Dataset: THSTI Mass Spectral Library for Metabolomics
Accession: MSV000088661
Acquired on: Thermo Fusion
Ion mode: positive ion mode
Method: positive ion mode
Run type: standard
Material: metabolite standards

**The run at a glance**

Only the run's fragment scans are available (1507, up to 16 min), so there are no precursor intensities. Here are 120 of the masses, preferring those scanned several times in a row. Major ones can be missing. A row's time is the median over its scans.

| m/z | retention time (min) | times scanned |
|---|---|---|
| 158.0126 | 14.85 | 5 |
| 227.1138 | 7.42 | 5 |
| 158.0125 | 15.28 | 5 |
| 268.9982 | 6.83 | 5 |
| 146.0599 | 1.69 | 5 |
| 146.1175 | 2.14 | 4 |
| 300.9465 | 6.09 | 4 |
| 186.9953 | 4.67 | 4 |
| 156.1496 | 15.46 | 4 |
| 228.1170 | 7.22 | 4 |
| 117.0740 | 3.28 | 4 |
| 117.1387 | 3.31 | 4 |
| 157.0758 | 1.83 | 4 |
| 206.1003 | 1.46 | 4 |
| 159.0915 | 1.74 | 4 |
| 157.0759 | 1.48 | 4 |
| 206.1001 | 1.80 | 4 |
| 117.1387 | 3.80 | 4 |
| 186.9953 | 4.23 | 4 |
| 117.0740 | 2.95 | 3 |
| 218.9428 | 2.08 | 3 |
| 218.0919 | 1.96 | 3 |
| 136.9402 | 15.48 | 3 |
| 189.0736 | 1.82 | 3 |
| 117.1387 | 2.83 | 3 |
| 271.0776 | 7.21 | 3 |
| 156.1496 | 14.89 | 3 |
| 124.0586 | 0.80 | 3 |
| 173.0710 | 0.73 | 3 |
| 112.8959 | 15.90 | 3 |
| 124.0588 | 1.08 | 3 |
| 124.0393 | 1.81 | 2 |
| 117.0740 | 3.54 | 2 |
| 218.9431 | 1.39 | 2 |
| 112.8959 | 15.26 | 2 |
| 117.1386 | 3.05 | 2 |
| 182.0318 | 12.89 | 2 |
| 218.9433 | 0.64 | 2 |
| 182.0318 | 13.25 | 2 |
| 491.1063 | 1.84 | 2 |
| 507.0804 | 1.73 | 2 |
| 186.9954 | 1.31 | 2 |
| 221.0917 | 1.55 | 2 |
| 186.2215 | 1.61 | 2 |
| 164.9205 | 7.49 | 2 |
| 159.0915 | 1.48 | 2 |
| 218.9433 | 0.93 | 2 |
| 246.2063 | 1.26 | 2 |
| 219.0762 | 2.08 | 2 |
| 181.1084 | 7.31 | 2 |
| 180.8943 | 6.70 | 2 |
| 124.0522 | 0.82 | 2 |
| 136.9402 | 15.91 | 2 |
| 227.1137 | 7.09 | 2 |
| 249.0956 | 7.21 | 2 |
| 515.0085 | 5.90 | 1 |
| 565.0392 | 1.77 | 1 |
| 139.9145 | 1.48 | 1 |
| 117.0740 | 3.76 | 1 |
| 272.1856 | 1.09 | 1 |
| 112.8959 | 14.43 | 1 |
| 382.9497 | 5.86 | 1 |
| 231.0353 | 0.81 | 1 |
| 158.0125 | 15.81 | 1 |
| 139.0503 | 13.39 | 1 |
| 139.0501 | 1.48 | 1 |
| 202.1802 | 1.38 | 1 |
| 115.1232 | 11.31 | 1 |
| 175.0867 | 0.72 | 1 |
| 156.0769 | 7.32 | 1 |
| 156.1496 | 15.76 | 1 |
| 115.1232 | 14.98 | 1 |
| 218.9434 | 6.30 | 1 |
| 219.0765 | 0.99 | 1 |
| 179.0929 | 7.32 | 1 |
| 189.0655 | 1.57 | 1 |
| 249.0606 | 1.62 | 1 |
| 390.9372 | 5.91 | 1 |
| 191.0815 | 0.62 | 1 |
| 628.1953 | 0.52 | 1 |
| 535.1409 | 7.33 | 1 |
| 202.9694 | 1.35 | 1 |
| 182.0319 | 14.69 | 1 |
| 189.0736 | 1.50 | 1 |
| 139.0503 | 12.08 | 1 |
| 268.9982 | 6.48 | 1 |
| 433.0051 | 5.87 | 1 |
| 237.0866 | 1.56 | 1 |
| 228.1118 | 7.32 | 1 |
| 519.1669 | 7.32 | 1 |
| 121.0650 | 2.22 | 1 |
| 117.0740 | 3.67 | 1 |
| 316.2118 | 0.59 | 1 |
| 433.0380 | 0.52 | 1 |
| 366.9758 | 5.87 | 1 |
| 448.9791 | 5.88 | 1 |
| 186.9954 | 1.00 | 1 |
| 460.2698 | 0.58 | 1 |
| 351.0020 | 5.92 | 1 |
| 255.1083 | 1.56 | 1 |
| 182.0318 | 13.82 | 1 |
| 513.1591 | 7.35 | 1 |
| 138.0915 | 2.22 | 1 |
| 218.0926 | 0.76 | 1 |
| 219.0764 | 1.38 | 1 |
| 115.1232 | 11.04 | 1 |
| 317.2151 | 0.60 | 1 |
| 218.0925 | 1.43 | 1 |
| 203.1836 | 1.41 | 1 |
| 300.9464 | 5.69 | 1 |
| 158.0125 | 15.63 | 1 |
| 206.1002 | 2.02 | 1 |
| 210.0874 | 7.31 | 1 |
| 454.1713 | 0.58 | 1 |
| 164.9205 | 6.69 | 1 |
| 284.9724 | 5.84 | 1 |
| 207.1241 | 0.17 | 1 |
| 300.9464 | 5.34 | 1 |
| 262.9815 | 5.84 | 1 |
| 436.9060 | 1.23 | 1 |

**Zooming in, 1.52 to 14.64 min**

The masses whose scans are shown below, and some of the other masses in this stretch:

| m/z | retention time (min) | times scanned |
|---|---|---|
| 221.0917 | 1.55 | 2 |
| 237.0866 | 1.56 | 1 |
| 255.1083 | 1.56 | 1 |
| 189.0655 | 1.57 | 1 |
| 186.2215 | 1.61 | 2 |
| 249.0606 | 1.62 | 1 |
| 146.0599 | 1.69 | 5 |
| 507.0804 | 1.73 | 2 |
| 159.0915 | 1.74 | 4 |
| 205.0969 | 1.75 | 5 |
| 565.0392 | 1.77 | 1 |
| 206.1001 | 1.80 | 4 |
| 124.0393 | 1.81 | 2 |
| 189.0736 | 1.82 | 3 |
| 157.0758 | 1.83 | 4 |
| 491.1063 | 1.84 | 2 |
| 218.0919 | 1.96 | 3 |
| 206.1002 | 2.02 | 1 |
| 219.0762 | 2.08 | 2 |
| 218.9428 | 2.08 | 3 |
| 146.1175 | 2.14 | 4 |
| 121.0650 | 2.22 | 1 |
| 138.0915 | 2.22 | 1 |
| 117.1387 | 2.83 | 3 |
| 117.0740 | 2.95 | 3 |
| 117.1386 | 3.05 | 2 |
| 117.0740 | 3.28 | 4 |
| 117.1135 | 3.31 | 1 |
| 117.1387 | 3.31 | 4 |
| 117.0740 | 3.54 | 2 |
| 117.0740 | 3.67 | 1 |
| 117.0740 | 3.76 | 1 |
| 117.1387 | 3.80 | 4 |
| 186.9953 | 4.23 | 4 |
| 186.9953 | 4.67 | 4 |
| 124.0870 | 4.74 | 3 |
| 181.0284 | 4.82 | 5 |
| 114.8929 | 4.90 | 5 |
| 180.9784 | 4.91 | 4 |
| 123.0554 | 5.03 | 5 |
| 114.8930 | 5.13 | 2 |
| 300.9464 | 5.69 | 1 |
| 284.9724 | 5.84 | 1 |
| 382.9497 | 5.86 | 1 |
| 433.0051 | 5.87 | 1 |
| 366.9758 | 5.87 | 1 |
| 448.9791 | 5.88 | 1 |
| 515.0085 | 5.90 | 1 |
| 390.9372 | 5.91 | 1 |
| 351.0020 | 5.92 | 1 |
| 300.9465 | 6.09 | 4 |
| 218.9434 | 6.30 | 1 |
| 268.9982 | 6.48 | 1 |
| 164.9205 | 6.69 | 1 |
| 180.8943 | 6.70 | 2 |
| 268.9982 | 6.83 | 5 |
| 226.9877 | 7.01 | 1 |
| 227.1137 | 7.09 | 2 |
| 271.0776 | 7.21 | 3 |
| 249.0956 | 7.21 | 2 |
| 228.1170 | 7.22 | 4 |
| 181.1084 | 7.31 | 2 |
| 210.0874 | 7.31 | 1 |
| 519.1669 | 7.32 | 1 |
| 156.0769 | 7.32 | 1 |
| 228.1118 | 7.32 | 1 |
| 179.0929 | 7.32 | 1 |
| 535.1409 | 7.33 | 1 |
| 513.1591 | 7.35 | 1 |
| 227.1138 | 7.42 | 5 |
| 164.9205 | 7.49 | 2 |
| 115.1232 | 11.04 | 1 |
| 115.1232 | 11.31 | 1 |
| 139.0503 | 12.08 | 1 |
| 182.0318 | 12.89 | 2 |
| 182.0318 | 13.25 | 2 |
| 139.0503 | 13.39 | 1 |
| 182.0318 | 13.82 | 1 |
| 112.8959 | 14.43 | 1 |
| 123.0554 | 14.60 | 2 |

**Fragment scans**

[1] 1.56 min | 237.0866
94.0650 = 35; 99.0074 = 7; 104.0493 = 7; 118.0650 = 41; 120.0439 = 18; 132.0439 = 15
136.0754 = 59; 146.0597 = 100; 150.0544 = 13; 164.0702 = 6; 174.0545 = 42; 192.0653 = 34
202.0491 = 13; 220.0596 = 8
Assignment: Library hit: Formylkynurenine; C11H12N2O4; [M+H]+; NC(CC(=O)c1ccccc1NC=O)C(=O)O. Class: Organic oxygen compounds > Organooxygen compounds.
Fragment ions:
  94.0650: C6H8N+
  99.0074: C4H3O3+
  104.0493: C7H6N+
  118.0650: C8H8N+
  120.0439: C7H6NO+
  132.0439: C8H6NO+
  136.0754: C8H10NO+
  146.0597: C9H8NO+ loss of C2H5NO3
  150.0544: C8H8NO2+ loss of C3H5NO2
  164.0702: C9H10NO2+ loss of C2H3NO2
  174.0545: C10H8NO2+ loss of CH5NO2
  192.0653: C10H10NO3+ loss of CH3NO
  202.0491: C11H8NO3+ loss of H2O + NH3
  220.0596: C11H10NO4+ loss of NH3

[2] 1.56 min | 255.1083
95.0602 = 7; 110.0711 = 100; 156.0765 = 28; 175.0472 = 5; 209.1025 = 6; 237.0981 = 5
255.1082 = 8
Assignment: C10H15N4O4+; most likely C10H14N4O4 as [M+H]+. No structure assigned. Estimated probability 0.98.
Chance of each structure for C10H14N4O4 [M+H]+:
  O=CNCCC(=O)NC(Cc1cnc[nH]1)C(=O)O (in silico): 0.18
  none of these: 0.82
Fragment ions:
  95.0602: C5H7N2+
  110.0711: C5H8N3+
  156.0765: C6H10N3O2+ loss of C4H5NO2
  209.1025: C9H13N4O2+ loss of CH2O2
  237.0981: C10H13N4O3+ loss of H2O
  255.1082: precursor

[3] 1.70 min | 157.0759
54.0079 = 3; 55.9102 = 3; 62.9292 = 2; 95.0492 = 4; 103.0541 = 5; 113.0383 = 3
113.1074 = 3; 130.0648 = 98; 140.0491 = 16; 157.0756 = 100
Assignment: C10H9N2+; most likely C10H8N2 as [M+H]+. No structure assigned. Estimated probability 0.81.
Fragment ions:
  103.0541: C8H7+ loss of C2H2N2
  130.0648: C9H8N+ loss of HCN
  140.0491: C10H6N+ loss of NH3
  157.0756: precursor

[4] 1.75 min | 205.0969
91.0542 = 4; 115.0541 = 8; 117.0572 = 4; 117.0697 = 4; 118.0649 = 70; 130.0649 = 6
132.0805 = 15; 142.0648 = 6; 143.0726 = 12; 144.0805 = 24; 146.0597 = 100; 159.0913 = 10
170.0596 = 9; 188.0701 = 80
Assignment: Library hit: Tryptophan; C11H12N2O2; [M+H]+; NC(Cc1c[nH]c2ccccc12)C(=O)O. Stereochemistry is not determined.
Fragment ions:
  91.0542: C7H7+
  115.0541: C9H7+ loss of C2H6N2O2
  117.0697: C9H9+ loss of C2H4N2O2
  118.0649: C8H8N+ loss of C3H5NO2
  130.0649: C9H8N+ indolylmethyl (quinolinium)
  132.0805: C9H10N+ loss of C2H3NO2
  142.0648: C10H8N+ loss of CH5NO2
  143.0726: C10H9N+•
  144.0805: C10H10N+ loss of CH3NO2
  146.0597: C9H8NO+ loss of C2H5NO
  159.0913: C10H11N2+ tryptophan immonium
  170.0596: C11H8NO+ loss of H2O + NH3
  188.0701: C11H10NO2+ loss of NH3

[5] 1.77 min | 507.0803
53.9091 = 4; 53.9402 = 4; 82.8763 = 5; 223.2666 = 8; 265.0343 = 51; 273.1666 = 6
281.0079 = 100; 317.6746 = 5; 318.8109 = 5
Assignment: Ranked ion formulas (unconfirmed): C26H16N2NaO8+, score 0.26; C23H20KN2O9+, score 0.17.

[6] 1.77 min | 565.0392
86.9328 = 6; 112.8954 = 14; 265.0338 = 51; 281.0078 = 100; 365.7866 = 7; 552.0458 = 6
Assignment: Best ion formula, uncertain: C29H18NaO7S2+. Estimated probability 0.50.
Fragment ions:
  86.9328: NaS2+

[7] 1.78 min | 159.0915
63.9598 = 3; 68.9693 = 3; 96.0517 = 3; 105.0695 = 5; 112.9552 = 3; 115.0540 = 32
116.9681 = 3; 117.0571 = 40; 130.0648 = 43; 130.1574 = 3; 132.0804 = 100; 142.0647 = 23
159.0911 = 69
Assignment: C10H11N2+; most likely C10H10N2 as [M+H]+. No structure assigned. Estimated probability 0.80.
Chance of each structure for C10H10N2 [M+H]+:
  1,2,3,4-tetrahydropyrrolo[2,3-b]indole, c1ccc2c3c([nH]c2c1)NCC3: 0.15
  none of these: 0.85
Fragment ions:
  105.0695: C8H9+ loss of C2H2N2
  115.0540: C9H7+ loss of CH4N2
  117.0571: C8H7N+•
  130.0648: C9H8N+ loss of CH3N
  132.0804: C9H10N+ loss of HCN
  142.0647: C10H8N+ loss of NH3
  159.0911: precursor

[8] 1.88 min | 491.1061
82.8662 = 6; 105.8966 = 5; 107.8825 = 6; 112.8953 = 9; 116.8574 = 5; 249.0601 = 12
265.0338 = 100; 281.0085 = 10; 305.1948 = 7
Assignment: Ranked ion formulas (unconfirmed): C23H20N2NaO9+, score 0.25.

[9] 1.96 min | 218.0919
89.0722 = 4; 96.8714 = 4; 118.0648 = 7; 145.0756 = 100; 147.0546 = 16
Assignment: C11H12N3O2+; most likely C11H11N3O2 as [M+H]+. No structure assigned. Estimated probability 0.84.
Fragment ions:
  118.0648: C8H8N+
  145.0756: C9H9N2+ loss of C2H3NO2
  147.0546: C8H7N2O+ loss of C3H5NO

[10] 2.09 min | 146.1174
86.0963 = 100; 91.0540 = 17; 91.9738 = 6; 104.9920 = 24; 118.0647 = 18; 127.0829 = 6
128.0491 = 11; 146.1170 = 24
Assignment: Ion formula C7H16NO2+; adduct and structure open. This scan alone may not settle the call. Estimated probability 0.97.
Fragment ions:
  86.0963: C5H12N+ loss of C2H4O2
  146.1170: precursor

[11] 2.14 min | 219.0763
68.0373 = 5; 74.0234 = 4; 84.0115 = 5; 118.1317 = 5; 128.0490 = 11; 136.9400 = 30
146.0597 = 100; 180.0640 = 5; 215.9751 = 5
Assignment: C11H11N2O3+; most likely C11H10N2O3 as [M+H]+. No structure assigned. Estimated probability 0.90.
Fragment ions:
  74.0234: C2H4NO2+
  128.0490: C9H6N+ loss of C2H5NO3
  146.0597: C9H8NO+ loss of C2H3NO2

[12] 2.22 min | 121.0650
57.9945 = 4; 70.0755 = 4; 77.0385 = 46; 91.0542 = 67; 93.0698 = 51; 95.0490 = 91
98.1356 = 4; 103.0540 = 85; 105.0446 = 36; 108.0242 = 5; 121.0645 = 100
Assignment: Ion formula C8H9O+; adduct and structure open. Estimated probability 1.00.
Fragment ions:
  77.0385: C6H5+ loss of C2H4O
  91.0542: C7H7+ loss of CH2O
  93.0698: C7H9+ loss of CO
  95.0490: C6H7O+ loss of C2H2
  103.0540: C8H7+ loss of H2O
  121.0645: precursor

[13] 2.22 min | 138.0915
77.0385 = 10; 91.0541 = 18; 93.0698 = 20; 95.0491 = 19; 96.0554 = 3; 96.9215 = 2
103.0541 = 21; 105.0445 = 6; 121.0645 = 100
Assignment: Ion formula C8H12NO+; adduct and structure open. Estimated probability 1.00. Likely class: Benzene and substituted derivatives.
Fragment ions:
  77.0385: C6H5+ loss of C2H7NO
  91.0541: C7H7+ loss of CH5NO
  93.0698: C7H9+ loss of CH3NO
  95.0491: C6H7O+ loss of C2H5N
  103.0541: C8H7+ loss of H2O + NH3
  121.0645: C8H9O+ loss of NH3

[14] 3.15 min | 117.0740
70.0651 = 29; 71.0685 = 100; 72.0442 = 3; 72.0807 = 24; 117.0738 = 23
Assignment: Neutral losses: CH2O2 to 71.0685.

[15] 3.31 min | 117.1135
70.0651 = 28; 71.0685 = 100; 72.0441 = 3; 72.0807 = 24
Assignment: C4H13N4+; most likely C4H12N4 as [M+H]+. No structure assigned. Some main peaks are unassigned, so the spectrum may be mixed.

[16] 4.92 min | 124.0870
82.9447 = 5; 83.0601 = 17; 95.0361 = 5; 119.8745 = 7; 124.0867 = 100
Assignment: Ion formula C6H10N3+; adduct and structure open.

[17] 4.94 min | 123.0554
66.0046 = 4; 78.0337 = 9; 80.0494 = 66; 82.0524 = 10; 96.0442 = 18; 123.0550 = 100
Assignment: Likely Nicotinamide, NC(=O)c1cccnc1 (C6H6N2O, [M+H]+). Estimated probability 0.88. Likely class: Pyridines and derivatives.
Chance of each structure for C6H6N2O [M+H]+:
  Nicotinamide, NC(=O)c1cccnc1: 0.88
  none of these: 0.12
Fragment ions:
  78.0337: C5H4N+ loss of CH3NO
  80.0494: C5H6N+ loss of HNCO
  96.0442: C5H6NO+ loss of HCN
  123.0550: precursor

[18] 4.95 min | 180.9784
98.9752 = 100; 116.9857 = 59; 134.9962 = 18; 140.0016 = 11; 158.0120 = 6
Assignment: Likely inorganic or metal-containing ion. Estimated probability 0.80.

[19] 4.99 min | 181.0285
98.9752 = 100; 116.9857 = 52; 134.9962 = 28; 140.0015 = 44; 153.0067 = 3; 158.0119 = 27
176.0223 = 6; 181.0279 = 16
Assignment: Reads as calcium adduct ion (CaC6H9N2O2+). Estimated probability 0.89.

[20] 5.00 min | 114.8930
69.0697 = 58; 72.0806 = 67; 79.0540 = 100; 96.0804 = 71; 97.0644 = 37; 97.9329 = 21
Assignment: Not annotated.

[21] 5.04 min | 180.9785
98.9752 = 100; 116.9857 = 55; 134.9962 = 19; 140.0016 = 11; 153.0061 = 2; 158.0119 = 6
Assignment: Likely inorganic or metal-containing ion. Estimated probability 0.80.

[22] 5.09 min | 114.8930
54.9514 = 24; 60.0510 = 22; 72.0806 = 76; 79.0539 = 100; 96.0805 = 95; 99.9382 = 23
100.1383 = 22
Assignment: No confident match or formula.

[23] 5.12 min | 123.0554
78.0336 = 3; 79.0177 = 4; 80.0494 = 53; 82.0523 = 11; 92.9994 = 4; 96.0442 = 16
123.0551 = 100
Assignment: Likely Nicotinamide, NC(=O)c1cccnc1 (C6H6N2O, [M+H]+). Estimated probability 0.87. Likely class: Pyridines and derivatives.
Chance of each structure for C6H6N2O [M+H]+:
  Nicotinamide, NC(=O)c1cccnc1: 0.87
  none of these: 0.13
Fragment ions:
  78.0336: C5H4N+ loss of CH3NO
  79.0177: C5H3O+ loss of CH4N2
  80.0494: C5H6N+ loss of HNCO
  96.0442: C5H6NO+ loss of HCN
  123.0551: precursor

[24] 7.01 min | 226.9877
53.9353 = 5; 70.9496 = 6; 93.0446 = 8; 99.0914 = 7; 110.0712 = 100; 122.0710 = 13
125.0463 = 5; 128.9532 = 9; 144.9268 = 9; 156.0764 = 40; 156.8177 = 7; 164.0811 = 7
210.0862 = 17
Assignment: Unassigned.

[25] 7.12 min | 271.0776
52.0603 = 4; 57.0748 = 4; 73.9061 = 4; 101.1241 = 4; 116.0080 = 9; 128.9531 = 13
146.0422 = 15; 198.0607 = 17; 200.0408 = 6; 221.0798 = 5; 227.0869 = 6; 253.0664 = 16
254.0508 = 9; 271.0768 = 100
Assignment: Neutral losses: NH3 to 254.0508, H2O to 253.0664, CO2 to 227.0869.

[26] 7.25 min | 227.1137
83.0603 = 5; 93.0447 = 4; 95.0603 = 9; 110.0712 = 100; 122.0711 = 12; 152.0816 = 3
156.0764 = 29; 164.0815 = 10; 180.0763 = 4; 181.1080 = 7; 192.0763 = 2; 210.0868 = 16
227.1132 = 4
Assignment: Neutral formula C9H14N4O3 ([M+H]+); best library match Carnosine, SMILES NCCC(O)=NC(Cc1cnc[nH]1)C(=O)O. Isomers are not excluded.
Fragment ions:
  83.0603: C4H7N2+
  93.0447: C5H5N2+
  95.0603: C5H7N2+
  110.0712: C5H8N3+ histidine immonium
  122.0711: C6H8N3+
  152.0816: C7H10N3O+ loss of C2H5NO2
  156.0764: C6H10N3O2+ loss of C3H5NO
  164.0815: C8H10N3O+ loss of CH5NO2
  180.0763: C8H10N3O2+ loss of CH5NO
  181.1080: C8H13N4O+ loss of CH2O2
  192.0763: C9H10N3O2+ loss of H2O + NH3
  210.0868: C9H12N3O3+ loss of NH3
  227.1132: precursor

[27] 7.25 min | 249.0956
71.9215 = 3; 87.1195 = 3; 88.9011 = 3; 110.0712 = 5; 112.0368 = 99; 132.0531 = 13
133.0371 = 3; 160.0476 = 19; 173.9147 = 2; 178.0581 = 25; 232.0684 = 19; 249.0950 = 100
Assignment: C9H14N4NaO3+; most likely C9H14N4O3 as [M+Na]+. No structure assigned. Estimated probability 0.97.
Chance of each structure for C9H14N4O3 [M+Na]+:
  Carnosine, NCCC(=O)NC(Cc1cnc[nH]1)C(=O)O: 0.25
  none of these: 0.75
Fragment ions:
  110.0712: C5H8N3+
  112.0368: C3H7NNaO2+
  132.0531: C5H7N3Na+
  160.0476: C6H7N3NaO+ loss of C3H7NO2
  178.0581: C6H9N3NaO2+ loss of C3H5NO
  232.0684: C9H11N3NaO3+ loss of NH3
  249.0950: precursor

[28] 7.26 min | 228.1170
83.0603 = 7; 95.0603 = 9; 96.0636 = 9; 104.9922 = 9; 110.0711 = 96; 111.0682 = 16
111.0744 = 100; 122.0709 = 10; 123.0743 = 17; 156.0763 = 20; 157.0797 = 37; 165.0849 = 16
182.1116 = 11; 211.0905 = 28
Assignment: Ion formula C9H15N4O3+; adduct and structure open. What was isolated is the M+1 isotope of that ion.

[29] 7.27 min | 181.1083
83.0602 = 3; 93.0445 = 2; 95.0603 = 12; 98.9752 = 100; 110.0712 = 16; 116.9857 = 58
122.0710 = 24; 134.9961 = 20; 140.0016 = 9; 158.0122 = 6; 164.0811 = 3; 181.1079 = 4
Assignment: By mass alone: 122.0710 C6H8N3+, 110.0712 C5H8N3+, 95.0603 C5H7N2+.

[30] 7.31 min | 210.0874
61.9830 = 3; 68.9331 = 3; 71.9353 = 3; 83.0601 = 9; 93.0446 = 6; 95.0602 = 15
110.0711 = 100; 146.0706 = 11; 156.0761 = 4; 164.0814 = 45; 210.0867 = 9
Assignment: Ion formula C9H12N3O3+; adduct and structure open. Estimated probability 0.99. Likely class: Carboxylic acids and derivatives.
Fragment ions:
  83.0601: C4H7N2+
  93.0446: C5H5N2+
  95.0602: C5H7N2+
  110.0711: C5H8N3+
  146.0706: C8H8N3+ loss of CH2O2 + H2O
  156.0761: C6H10N3O2+ loss of C3H2O
  164.0814: C8H10N3O+ loss of CH2O2
  210.0867: precursor

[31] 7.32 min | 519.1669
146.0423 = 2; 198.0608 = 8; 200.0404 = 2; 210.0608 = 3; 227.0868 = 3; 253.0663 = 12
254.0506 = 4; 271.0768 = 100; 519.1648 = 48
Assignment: Ranked ion formulas (unconfirmed): C25H26F3N4O3S+, score 0.22.

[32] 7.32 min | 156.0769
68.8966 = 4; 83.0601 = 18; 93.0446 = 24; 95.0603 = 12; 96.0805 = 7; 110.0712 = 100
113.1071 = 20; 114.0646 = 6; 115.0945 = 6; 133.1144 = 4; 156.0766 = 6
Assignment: Ion formula C6H10N3O2+; adduct and structure open. Estimated probability 1.00. Likely class: Carboxylic acids and derivatives. May be an in-source fragment.
Fragment ions:
  83.0601: C4H7N2+ loss of C2H3NO2
  93.0446: C5H5N2+ loss of CH5NO2
  95.0603: C5H7N2+ loss of CH3NO2
  110.0712: C5H8N3+ loss of CH2O2
  156.0766: precursor

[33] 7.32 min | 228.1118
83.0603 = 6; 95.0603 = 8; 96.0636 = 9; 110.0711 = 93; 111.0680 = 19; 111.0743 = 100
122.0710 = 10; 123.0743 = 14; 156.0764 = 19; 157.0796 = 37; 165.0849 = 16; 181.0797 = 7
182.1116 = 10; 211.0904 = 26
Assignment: By mass alone: 122.0710 C6H8N3+, 110.0711 C5H8N3+, 95.0603 C5H7N2+, 83.0603 C4H7N2+.

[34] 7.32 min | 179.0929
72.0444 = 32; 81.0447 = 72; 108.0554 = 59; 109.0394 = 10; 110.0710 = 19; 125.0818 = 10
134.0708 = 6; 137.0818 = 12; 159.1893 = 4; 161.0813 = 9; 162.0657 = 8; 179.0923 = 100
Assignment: Ion formula C8H11N4O+; adduct and structure open. Estimated probability 0.98.
Fragment ions:
  72.0444: C3H6NO+
  81.0447: C4H5N2+ loss of C4H6N2O
  108.0554: C5H6N3+ loss of C3H5NO
  109.0394: C5H5N2O+ loss of C3H6N2
  110.0710: C5H8N3+ loss of C3H3NO
  125.0818: C5H9N4+ loss of C3H2O
  134.0708: C7H8N3+ loss of CH3NO
  137.0818: C6H9N4+ loss of C2H2O
  161.0813: C8H9N4+ loss of H2O
  162.0657: C8H8N3O+ loss of NH3
  179.0923: precursor

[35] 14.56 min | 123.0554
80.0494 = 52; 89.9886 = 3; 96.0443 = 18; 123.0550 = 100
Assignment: C6H7N2O+; most likely C6H6N2O as [M+H]+. No structure assigned. Estimated probability 0.98.
Chance of each structure for C6H6N2O [M+H]+:
  Nicotinamide, NC(=O)c1cccnc1: 0.48
  Isonicotinamide, NC(=O)c1ccncc1: 0.22
  none of these: 0.30
Fragment ions:
  80.0494: C5H6N+ loss of HNCO
  96.0443: C5H6NO+ loss of HCN
  123.0550: precursor

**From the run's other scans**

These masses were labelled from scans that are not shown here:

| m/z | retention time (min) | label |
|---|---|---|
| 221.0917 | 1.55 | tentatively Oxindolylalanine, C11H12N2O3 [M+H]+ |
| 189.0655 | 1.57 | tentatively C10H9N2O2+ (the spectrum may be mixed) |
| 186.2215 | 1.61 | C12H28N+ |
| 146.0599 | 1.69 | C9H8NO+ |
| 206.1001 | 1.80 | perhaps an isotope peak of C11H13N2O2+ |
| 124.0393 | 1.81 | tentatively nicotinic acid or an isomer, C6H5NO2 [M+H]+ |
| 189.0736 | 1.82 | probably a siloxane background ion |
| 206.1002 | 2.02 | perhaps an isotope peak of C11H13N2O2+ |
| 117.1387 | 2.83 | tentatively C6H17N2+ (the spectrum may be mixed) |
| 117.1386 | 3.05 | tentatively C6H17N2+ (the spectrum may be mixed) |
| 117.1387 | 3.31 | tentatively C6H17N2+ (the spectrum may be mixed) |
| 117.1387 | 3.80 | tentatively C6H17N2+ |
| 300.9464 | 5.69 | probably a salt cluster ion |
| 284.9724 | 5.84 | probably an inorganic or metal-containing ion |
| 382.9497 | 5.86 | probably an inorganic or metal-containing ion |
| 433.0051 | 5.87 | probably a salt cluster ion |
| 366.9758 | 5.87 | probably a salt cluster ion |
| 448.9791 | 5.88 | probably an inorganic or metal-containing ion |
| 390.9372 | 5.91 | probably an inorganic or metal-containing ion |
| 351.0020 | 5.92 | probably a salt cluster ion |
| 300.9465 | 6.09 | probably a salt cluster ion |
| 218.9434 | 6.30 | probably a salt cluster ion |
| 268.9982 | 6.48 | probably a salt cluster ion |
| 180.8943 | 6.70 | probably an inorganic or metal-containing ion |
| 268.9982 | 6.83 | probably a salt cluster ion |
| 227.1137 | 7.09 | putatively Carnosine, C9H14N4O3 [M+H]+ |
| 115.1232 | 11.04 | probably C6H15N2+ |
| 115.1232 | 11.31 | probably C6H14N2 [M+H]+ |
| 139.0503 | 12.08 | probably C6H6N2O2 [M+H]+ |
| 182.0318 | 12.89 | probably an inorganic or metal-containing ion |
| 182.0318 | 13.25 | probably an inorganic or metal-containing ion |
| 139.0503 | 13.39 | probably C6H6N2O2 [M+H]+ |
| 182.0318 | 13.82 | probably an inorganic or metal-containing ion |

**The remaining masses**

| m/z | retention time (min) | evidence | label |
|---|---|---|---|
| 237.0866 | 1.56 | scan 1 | putatively Formylkynurenine, C11H12N2O4 [M+H]+ |
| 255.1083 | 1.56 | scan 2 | probably C10H14N4O4 [M+H]+ |
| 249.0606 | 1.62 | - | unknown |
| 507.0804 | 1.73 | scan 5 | unknown |
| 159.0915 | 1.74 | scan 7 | probably C10H10N2 [M+H]+ |
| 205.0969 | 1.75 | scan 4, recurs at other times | putatively Tryptophan, C11H12N2O2 [M+H]+ (perhaps background, or a peak's tail) |
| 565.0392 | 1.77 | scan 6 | tentatively C29H18NaO7S2+ |
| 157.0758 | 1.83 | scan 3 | probably C10H8N2 [M+H]+ |
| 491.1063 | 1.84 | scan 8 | unknown |
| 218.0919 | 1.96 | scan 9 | probably C11H11N3O2 [M+H]+ |
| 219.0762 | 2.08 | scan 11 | probably C11H10N2O3 [M+H]+ |
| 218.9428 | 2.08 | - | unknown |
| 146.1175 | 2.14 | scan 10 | probably C7H16NO2+ |
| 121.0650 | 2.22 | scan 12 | C8H9O+ |
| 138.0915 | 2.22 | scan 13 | C8H12NO+ |
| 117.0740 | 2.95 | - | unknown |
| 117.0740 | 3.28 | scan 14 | unknown |
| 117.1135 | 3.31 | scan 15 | probably C4H12N4 [M+H]+ (the spectrum may be mixed) |
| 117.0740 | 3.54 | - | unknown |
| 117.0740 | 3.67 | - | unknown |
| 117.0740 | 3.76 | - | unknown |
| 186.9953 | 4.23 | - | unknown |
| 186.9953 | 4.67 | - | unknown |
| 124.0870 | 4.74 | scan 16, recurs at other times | probably C6H10N3+ (perhaps background, or a peak's tail) |
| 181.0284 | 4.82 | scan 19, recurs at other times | probably a calcium adduct ion (perhaps background, or a peak's tail) |
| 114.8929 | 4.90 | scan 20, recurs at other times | unknown (perhaps background, or a peak's tail) |
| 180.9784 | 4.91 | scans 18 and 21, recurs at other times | probably an inorganic or metal-containing ion (perhaps background, or a peak's tail) |
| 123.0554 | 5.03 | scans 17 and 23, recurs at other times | likely Nicotinamide, C6H6N2O [M+H]+ (perhaps background, or a peak's tail) |
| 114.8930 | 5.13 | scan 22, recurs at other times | unknown (perhaps background, or a peak's tail) |
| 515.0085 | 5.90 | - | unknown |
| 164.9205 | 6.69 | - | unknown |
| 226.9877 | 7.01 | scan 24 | unknown |
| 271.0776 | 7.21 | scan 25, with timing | probably [M+2Na-H]+ of the molecule that gives 249.0956 (C9H14N4O3) |
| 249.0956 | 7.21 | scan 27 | probably C9H14N4O3 [M+Na]+ |
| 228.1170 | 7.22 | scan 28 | perhaps an isotope peak of C9H15N4O3+ |
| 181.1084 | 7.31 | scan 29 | unknown |
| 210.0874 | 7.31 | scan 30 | C9H12N3O3+ |
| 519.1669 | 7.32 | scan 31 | unknown |
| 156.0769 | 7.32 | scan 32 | C6H10N3O2+ |
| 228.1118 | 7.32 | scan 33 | unknown |
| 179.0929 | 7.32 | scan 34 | C8H11N4O+ |
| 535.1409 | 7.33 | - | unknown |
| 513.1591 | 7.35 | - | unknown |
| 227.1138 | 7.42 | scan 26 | putatively Carnosine, C9H14N4O3 [M+H]+ |
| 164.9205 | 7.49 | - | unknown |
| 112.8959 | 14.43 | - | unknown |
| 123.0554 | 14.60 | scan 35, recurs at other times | probably C6H6N2O [M+H]+ (perhaps background, or a peak's tail) |

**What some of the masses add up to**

- At 7.21 min, 2 masses probably come from one molecule, C9H14N4O3: 249.0956 [M+Na]+ and 271.0776 [M+2Na-H]+.